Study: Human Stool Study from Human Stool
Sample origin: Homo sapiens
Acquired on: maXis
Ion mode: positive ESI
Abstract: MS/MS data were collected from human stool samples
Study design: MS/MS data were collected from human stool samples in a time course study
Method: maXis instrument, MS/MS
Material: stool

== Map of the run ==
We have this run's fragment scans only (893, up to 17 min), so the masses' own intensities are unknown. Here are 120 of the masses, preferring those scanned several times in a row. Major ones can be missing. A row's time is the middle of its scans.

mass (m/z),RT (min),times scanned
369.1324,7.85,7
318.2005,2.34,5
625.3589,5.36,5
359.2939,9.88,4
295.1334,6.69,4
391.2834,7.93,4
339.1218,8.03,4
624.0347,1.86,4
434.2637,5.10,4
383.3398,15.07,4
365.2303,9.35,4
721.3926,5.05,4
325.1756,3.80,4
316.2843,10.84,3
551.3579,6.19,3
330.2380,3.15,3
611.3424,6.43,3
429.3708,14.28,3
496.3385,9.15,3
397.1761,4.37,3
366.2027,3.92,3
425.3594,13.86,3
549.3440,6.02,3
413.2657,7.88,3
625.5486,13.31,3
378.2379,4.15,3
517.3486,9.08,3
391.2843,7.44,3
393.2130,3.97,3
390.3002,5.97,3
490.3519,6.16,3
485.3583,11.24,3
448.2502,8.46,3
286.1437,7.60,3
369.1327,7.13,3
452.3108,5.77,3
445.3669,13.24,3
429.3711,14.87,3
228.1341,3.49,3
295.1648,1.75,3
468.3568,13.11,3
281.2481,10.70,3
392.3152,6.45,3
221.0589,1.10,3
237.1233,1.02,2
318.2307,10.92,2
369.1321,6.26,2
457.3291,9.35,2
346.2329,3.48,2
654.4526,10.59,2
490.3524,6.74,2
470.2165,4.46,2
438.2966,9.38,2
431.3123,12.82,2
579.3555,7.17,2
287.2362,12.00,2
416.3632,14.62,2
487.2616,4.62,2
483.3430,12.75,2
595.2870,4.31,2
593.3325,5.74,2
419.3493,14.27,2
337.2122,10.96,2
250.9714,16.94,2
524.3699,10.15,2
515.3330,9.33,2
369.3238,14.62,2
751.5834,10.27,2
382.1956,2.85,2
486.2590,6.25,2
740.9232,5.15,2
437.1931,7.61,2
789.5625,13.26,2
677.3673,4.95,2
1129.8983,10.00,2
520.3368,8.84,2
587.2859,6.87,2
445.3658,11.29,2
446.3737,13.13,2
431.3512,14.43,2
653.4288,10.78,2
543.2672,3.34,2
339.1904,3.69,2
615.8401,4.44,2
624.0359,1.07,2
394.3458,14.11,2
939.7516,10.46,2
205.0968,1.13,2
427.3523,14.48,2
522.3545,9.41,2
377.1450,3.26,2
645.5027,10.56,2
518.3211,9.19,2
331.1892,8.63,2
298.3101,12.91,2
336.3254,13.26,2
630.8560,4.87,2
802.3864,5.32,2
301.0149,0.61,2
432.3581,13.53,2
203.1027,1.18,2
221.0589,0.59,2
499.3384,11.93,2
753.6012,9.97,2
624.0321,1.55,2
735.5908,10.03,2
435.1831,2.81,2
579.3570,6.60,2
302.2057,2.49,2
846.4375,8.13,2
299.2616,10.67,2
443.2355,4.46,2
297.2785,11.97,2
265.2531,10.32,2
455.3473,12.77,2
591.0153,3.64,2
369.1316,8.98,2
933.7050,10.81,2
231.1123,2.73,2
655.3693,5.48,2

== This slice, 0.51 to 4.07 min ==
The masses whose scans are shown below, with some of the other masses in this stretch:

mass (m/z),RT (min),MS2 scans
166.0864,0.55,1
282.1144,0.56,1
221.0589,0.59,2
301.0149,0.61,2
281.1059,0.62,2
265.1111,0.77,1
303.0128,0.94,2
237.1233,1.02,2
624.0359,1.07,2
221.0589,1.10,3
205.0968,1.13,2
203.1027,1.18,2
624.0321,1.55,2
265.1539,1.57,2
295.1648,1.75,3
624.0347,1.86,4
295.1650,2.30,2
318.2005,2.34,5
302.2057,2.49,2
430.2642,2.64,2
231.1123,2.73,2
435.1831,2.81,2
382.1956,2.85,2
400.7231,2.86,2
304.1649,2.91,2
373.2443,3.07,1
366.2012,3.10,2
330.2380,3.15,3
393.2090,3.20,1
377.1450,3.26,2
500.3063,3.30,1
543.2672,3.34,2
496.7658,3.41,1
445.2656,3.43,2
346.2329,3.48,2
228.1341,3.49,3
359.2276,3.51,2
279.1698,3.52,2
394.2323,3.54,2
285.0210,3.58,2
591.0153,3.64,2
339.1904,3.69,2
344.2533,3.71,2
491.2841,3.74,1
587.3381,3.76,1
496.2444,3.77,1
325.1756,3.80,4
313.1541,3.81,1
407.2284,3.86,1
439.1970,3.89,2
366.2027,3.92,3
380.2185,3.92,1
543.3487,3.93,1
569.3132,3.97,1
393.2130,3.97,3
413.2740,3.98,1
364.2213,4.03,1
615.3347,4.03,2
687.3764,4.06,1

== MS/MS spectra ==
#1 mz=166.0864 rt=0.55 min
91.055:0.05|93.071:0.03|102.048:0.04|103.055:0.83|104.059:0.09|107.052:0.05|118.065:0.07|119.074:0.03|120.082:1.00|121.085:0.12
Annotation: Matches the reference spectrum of Phenylalanine. Formula C9H11NO2, ion [M+H]+, structure NC(Cc1ccccc1)C(=O)O. Compound class: Organic acids and derivatives / Carboxylic acids and derivatives.
Peak assignments: 91.055 = C7H7+ benzyl/tropylium; 103.055 = C8H7+; 118.065 = C8H8N+

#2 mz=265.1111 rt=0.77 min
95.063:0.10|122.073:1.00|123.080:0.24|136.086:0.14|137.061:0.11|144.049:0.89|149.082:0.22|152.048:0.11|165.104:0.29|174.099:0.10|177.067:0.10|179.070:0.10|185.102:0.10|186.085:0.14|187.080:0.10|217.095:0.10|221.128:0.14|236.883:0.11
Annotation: The ion is C12H17N4OS+. Estimated probability 0.98. Likely class: Diazines.
Peak assignments: 122.073 = C8H10O+•; 123.080 = C8H11O+; 144.049 = C6H10NOS+; 149.082 = C7H9N4+

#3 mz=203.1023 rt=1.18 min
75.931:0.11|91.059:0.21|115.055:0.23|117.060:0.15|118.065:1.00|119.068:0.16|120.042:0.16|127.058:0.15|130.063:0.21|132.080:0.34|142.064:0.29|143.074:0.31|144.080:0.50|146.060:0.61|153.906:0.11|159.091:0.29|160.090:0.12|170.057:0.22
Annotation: No formula scored well. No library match.

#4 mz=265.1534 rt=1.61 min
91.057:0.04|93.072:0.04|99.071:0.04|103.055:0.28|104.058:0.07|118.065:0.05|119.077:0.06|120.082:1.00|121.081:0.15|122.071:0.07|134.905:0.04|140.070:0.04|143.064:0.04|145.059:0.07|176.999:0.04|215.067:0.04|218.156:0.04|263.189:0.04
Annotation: Ion C14H21N2O3+, likely [M+H]+ of C14H20N2O3; structure open. Estimated probability 0.95.
Peak assignments: 103.055 = C8H7+; 118.065 = C8H8N+; 120.082 = C8H10N+

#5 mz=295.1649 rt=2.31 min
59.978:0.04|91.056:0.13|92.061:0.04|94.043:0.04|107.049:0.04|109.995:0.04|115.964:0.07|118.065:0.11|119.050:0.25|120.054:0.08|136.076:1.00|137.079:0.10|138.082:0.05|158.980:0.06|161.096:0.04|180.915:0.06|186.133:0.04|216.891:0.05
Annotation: Ion C15H23N2O4+, likely [M+H]+ of C15H22N2O4; structure open. Estimated probability 0.97.
Peak assignments: 118.065 = C8H8N+; 119.050 = C8H7O+; 136.076 = C8H10NO+; 161.096 = C11H13O+

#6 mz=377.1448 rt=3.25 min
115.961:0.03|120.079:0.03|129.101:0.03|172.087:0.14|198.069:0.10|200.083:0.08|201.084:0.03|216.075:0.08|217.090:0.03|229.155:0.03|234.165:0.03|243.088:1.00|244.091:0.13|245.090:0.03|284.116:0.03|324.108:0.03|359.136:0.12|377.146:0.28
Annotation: [M+H]+ of C17H20N4O6: Riboflavin, Cc1cc2nc3c(=O)[nH]c(=O)nc-3n(CC(O)C(O)C(O)CO)c2cc1C. Estimated probability 0.91.
Structure candidates for C17H20N4O6 [M+H]+, most likely first: Riboflavin, Cc1cc2nc3c(=O)[nH]c(=O)nc-3n(CC(O)C(O)C(O)CO)c2cc1C 0.91; not listed 0.09
Peak assignments: 172.087 = C10H10N3+; 198.069 = C13H10O2+•; 200.083 = C11H10N3O+; 359.136 = C17H19N4O5+; 377.146 = precursor

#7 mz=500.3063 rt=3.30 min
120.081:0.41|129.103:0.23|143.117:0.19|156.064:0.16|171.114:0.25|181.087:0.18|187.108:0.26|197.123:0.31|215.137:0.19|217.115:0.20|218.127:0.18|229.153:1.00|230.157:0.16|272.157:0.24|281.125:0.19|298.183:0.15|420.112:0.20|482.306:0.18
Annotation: Fragments with one fitting formula: 129.103 C6H13N2O+, 120.081 C8H10N+. Commonly read as 120.081 (phenylalanine immonium), though other structures fit. No formula scored well. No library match.

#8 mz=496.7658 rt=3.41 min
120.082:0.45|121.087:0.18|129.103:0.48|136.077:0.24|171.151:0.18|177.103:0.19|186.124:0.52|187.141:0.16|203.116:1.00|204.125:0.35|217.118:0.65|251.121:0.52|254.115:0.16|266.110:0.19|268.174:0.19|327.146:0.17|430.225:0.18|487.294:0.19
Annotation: Fragments with one fitting formula: 129.103 C6H13N2O+, 120.082 C8H10N+. Commonly read as 120.082 (phenylalanine immonium), though other structures fit. No formula scored well. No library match.

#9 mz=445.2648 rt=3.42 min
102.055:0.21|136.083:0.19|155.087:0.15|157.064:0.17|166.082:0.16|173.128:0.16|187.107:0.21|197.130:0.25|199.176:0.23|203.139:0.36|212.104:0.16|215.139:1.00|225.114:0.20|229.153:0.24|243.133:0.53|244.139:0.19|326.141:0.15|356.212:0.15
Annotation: Fragments with one fitting formula: 102.055 C4H8NO2+. No formula scored well. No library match.

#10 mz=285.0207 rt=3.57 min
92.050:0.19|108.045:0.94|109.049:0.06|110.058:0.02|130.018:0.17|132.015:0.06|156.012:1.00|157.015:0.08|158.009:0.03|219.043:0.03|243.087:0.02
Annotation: Sulfachloropyridazine, C10H9ClN4O2S, [M+H]+, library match (level 2). SMILES c1cc(S(=O)(=O)Nc2ccc(Cl)nn2)ccc1N The isomer Sulfaclozine (Nc1ccc(S(=O)(=O)Nc2cncc(Cl)n2)cc1) fits about as well.
Peak assignments: 92.050 = C6H6N+; 108.045 = C6H6NO+; 156.012 = C6H6NO2S+; 219.043 = C10H8ClN4+

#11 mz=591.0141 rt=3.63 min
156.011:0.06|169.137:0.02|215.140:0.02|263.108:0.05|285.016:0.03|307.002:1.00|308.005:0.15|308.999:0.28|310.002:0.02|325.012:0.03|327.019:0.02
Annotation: Appears at about the same time as scan 10, and the two masses fit one molecule, C10H9ClN4O2S, as [M+H]+ there and [2M+Na]+ here. That would make the ion C20H18Cl2N8NaO4S2+.

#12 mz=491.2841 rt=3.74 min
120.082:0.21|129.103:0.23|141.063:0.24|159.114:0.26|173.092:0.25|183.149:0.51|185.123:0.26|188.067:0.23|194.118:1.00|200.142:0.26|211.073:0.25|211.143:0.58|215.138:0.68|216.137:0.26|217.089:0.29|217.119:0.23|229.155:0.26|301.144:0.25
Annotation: Fragments with one fitting formula: 129.103 C6H13N2O+, 120.082 C8H10N+. Commonly read as 120.082 (phenylalanine immonium), though other structures fit. No formula scored well. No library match.

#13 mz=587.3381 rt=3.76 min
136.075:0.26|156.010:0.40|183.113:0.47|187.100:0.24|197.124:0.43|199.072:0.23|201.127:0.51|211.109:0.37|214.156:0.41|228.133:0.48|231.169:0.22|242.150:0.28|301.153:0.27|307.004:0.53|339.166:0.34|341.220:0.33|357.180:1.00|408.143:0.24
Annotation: Ion formula probably C26H47N6O9+. This scan alone may not settle the call. Estimated probability 0.70.
Peak assignments: 136.075 = C8H10NO+; 183.113 = C9H15N2O2+; 187.100 = C12H13NO+•; 197.124 = C5H17N4O4+; 201.127 = C14H17O+; 211.109 = C10H15N2O3+; 214.156 = C10H20N3O2+; 228.133 = C8H16N6O2+•; 242.150 = C11H20N3O3+; 341.220 = C16H29N4O4+; 357.180 = C17H27NO7+•

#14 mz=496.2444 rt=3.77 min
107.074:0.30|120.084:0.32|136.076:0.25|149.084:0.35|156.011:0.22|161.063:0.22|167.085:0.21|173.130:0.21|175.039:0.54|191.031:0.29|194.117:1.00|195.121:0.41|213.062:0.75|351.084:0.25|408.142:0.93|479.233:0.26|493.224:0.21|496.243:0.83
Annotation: Ion C27H34N3O6+, likely [M+H]+ of C27H33N3O6; structure open. This scan alone may not settle the call. Estimated probability 0.87.
Structure candidates for C27H33N3O6 [M+H]+, most likely first: COc1ccc2cc1Oc1cc(cc(OC)c1O)C=CC(=O)NCCCCNCCCNC(=O)C=C2 0.06; COc1cc2ccc1Oc1cc(cc(OC)c1O)C=CC(=O)NCCCCNCCCNC(=O)C=C2 (in silico) 0.04; COc1c2ccc(c1OC)Oc1cc(ccc1O)C=CC(=O)NCCCNCCCCNC(=O)C=C2 0.03; not listed 0.87
Peak assignments: 107.074 = C7H9N+•; 136.076 = C8H10NO+; 149.084 = C9H11NO+•; 167.085 = C13H11+; 173.130 = C8H17N2O2+; 175.039 = C10H7O3+; 191.031 = C5H7N2O6+; 194.117 = C11H16NO2+; 213.062 = C9H11NO5+•; 351.084 = C18H13N3O5+•; 496.243 = precursor

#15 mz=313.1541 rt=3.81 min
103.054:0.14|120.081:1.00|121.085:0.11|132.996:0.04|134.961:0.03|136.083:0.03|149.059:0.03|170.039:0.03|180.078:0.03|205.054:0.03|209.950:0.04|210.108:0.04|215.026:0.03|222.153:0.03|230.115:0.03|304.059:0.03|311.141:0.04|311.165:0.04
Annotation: Tentatively Phe-Phe, NC(Cc1ccccc1)C(=O)NC(Cc1ccccc1)C(=O)O or a related isomer (C18H20N2O3, [M+H]+). Estimated probability 0.56. Likely class: Carboxylic acids and derivatives.
Peak assignments: 103.054 = C8H7+; 120.081 = C8H10N+

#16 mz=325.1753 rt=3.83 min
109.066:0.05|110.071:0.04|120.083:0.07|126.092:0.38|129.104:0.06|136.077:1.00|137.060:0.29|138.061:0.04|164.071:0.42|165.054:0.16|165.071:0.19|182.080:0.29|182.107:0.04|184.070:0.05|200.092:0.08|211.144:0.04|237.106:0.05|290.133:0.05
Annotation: Ion formula probably C16H25N2O5+. The call may need more than this one scan. Estimated probability 0.64.
Peak assignments: 109.066 = C7H9O+; 126.092 = C7H12NO+; 136.077 = C8H10NO+; 137.060 = C8H9O2+; 164.071 = C9H10NO2+; 165.054 = C9H9O3+; 200.092 = C9H14NO4+; 211.144 = C11H19N2O2+

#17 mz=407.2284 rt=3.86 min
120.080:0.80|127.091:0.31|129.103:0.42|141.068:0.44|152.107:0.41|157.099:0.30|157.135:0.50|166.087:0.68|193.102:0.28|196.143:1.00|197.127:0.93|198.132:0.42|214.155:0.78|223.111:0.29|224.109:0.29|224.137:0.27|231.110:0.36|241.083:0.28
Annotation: Ion formula probably C20H31N4O5+. This scan alone may not settle the call. Estimated probability 0.78.
Peak assignments: 120.080 = C8H10N+; 152.107 = C9H14NO+; 166.087 = C9H12NO2+; 193.102 = C15H13+; 214.155 = C10H20N3O2+; 223.111 = C16H15O+; 241.083 = C10H13N2O5+

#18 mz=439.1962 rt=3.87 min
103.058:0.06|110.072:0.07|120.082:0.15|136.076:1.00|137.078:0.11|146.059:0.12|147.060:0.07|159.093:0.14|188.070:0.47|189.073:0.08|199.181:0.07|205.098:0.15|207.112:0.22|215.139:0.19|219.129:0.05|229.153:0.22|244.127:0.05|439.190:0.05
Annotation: Tentatively CC(N)C(=O)NC(Cc1ccc(O)cc1)C(=O)NC(Cc1c[nH]c2ccccc12)C(=O)O or a related isomer (C23H26N4O5, [M+H]+). Estimated probability 0.52.
Structure candidates for C23H26N4O5 [M+H]+, most likely first: CC(N)C(=O)NC(Cc1ccc(O)cc1)C(=O)NC(Cc1c[nH]c2ccccc12)C(=O)O 0.44; not listed 0.56
Peak assignments: 110.072 = C5H8N3+; 120.082 = C8H10N+; 136.076 = C8H10NO+; 146.059 = C9H8NO+; 159.093 = C10H11N2+; 188.070 = C11H10NO2+; 205.098 = C11H13N2O2+; 207.112 = C11H15N2O2+; 215.139 = C10H19N2O3+

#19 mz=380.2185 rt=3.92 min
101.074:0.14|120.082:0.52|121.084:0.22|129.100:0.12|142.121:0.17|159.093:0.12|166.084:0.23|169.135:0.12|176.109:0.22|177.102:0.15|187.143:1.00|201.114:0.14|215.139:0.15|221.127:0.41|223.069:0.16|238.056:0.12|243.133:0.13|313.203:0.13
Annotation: Ion formula probably C19H30N3O5+. Estimated probability 0.58.
Peak assignments: 177.102 = C10H13N2O+; 187.143 = C9H19N2O2+; 215.139 = C10H19N2O3+; 243.133 = C11H19N2O4+; 313.203 = C17H29O5+

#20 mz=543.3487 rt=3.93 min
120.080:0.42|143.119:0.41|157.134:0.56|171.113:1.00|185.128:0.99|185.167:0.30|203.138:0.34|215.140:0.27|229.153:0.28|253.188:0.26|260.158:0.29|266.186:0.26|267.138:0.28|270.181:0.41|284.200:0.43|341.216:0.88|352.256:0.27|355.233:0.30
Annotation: Ion formula probably C25H47N6O7+. Estimated probability 0.75.
Peak assignments: 157.134 = C8H17N2O+; 171.113 = C8H15N2O2+; 185.128 = C9H17N2O2+; 215.140 = C10H19N2O3+; 253.188 = C9H25N4O4+; 266.186 = C14H24N3O2+; 267.138 = C18H19O2+; 270.181 = C13H24N3O3+; 352.256 = C14H34N5O5+; 355.233 = C17H31N4O4+

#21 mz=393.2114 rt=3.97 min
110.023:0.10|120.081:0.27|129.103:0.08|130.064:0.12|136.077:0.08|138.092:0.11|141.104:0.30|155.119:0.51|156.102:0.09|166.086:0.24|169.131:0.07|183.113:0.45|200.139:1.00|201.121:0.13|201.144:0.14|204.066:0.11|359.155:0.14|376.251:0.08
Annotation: Ion C19H29N4O5+, likely [M+H]+ of C19H28N4O5; structure open. Estimated probability 0.77.
Structure candidates for C19H28N4O5 [M+H]+, most likely first: Asn-Leu-Phe, CC(C)CC(NC(=O)C(N)CC(N)=O)C(=O)NC(Cc1ccccc1)C(=O)O 0.05; Leu-Asn-Phe, CC(C)CC(N)C(=O)NC(CC(N)=O)C(=O)NC(Cc1ccccc1)C(=O)O 0.04; Gln-Val-Phe, CC(C)C(NC(=O)C(N)CCC(N)=O)C(=O)NC(Cc1ccccc1)C(=O)O 0.04; not listed 0.87
Peak assignments: 110.023 = C5H4NO2+; 120.081 = C8H10N+; 129.103 = C6H13N2O+; 130.064 = C9H8N+; 138.092 = C8H12NO+; 155.119 = C8H15N2O+; 156.102 = C8H14NO2+; 166.086 = C9H12NO2+; 183.113 = C9H15N2O2+; 200.139 = C9H18N3O2+; 204.066 = C11H10NO3+

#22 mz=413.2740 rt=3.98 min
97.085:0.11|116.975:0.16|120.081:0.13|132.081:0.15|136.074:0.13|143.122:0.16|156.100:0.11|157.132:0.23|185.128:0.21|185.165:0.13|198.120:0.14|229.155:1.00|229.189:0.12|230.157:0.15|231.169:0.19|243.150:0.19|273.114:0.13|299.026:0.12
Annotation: Ion formula probably C20H37N4O5+. This scan alone may not settle the call.

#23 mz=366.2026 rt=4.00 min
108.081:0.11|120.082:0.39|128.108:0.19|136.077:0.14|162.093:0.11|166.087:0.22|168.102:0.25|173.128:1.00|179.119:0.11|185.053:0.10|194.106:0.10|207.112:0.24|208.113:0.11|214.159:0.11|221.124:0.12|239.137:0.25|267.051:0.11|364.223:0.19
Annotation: Ion formula probably C18H28N3O5+. This scan alone may not settle the call. Estimated probability 0.82.
Structure candidates for C18H27N3O5 [M+H]+, most likely first: Ser-Phe-Ile, CCC(C)C(NC(=O)C(Cc1ccccc1)NC(=O)C(N)CO)C(=O)O 0.16; Phe-Ser-Ile, CCC(C)C(NC(=O)C(CO)NC(=O)C(N)Cc1ccccc1)C(=O)O 0.09; Ser-Phe-Leu, CC(C)CC(NC(=O)C(Cc1ccccc1)NC(=O)C(N)CO)C(=O)O 0.09; CCC(C)C(NC(=O)C(Cc1ccccc1)NC(=O)C(O)CN)C(=O)O 0.04; not listed 0.62
Peak assignments: 108.081 = C7H10N+; 120.082 = C8H10N+; 166.087 = C9H12NO2+; 168.102 = C9H14NO2+; 173.128 = C8H17N2O2+; 179.119 = C10H15N2O+; 194.106 = C10H14N2O2+•; 207.112 = C11H15N2O2+; 214.159 = C15H20N+

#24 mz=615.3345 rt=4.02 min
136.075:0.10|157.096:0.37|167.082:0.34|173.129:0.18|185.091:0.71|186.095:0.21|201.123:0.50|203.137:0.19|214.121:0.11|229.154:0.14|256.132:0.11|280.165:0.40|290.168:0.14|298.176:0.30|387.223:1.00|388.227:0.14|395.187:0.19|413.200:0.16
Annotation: Ion C27H47N6O10+, likely [M+H]+ of C27H46N6O10; structure open. Estimated probability 0.94. Likely class: Polypeptides.
Peak assignments: 136.075 = C8H10NO+; 167.082 = C8H11N2O2+; 173.129 = C8H17N2O2+; 185.091 = C8H13N2O3+; 201.123 = C9H17N2O3+; 280.165 = C14H22N3O3+; 290.168 = C21H22O+•; 298.176 = C14H24N3O4+; 413.200 = C13H29N6O9+

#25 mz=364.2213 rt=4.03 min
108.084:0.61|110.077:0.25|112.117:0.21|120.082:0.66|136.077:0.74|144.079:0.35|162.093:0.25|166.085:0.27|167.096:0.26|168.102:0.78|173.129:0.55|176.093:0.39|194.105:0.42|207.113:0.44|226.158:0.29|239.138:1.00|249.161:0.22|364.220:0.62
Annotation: Fragments with one fitting formula: 120.082 C8H10N+. Commonly read as 120.082 (phenylalanine immonium), though other structures fit. No formula scored well. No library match.

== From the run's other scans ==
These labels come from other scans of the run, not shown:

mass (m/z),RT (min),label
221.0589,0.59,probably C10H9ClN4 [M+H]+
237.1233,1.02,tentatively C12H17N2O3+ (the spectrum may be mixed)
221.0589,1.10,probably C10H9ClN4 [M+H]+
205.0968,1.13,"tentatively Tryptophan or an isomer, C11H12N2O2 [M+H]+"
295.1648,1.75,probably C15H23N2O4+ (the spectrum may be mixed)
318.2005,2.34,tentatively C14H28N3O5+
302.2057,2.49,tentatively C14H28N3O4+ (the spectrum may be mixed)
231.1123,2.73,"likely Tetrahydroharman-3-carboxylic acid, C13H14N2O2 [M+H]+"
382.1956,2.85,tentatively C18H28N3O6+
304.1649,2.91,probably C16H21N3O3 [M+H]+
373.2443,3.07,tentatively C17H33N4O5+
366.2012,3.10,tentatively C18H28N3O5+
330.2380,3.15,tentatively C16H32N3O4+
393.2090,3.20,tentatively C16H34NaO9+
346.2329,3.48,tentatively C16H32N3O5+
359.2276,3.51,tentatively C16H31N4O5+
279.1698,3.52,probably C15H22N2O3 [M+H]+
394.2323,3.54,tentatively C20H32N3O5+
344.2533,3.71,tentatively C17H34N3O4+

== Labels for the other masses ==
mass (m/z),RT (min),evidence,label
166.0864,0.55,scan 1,"putatively Phenylalanine, C9H11NO2 [M+H]+"
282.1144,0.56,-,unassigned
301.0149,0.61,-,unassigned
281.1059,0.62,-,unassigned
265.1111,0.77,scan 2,C12H17N4OS+
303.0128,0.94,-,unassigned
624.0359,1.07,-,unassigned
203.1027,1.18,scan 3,unassigned
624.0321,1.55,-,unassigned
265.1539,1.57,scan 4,probably C14H20N2O3 [M+H]+
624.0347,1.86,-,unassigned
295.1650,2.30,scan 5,probably C15H22N2O4 [M+H]+
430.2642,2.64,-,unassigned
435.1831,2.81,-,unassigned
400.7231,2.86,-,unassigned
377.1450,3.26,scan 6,"Riboflavin, C17H20N4O6 [M+H]+"
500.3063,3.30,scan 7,unassigned
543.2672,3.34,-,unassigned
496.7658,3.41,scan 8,unassigned
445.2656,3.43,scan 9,unassigned
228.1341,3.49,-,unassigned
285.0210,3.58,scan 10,"putatively Sulfachloropyridazine or an isomer, C10H9ClN4O2S [M+H]+, often an added standard"
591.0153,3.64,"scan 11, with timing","probably [2M+Na]+ of the molecule that gives 285.0210 (putatively Sulfachloropyridazine or an isomer), often an added standard"
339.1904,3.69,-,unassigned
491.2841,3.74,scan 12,unassigned
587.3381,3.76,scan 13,tentatively C26H47N6O9+
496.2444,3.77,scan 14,probably C27H33N3O6 [M+H]+
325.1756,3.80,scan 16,tentatively C16H25N2O5+
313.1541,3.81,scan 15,"tentatively Phe-Phe or an isomer, C18H20N2O3 [M+H]+"
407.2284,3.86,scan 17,tentatively C20H31N4O5+
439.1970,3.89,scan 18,"tentatively CC(N)C(=O)NC(Cc1ccc(O)cc1)C(=O)NC(Cc1c[nH]c2ccccc12)C(=O)O or an isomer, C23H26N4O5 [M+H]+"
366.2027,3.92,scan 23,tentatively C18H28N3O5+
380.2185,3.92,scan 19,tentatively C19H30N3O5+
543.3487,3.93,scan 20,tentatively C25H47N6O7+
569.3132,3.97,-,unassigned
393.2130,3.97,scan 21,probably C19H28N4O5 [M+H]+
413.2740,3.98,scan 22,tentatively C20H37N4O5+
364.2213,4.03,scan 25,unassigned
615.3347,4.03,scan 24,probably C27H46N6O10 [M+H]+
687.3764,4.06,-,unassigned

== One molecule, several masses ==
- At 3.58 min, 2 masses probably come from one molecule, putatively Sulfachloropyridazine or an isomer (C10H9ClN4O2S), often an added standard: 285.0210 [M+H]+ and 591.0153 [2M+Na]+.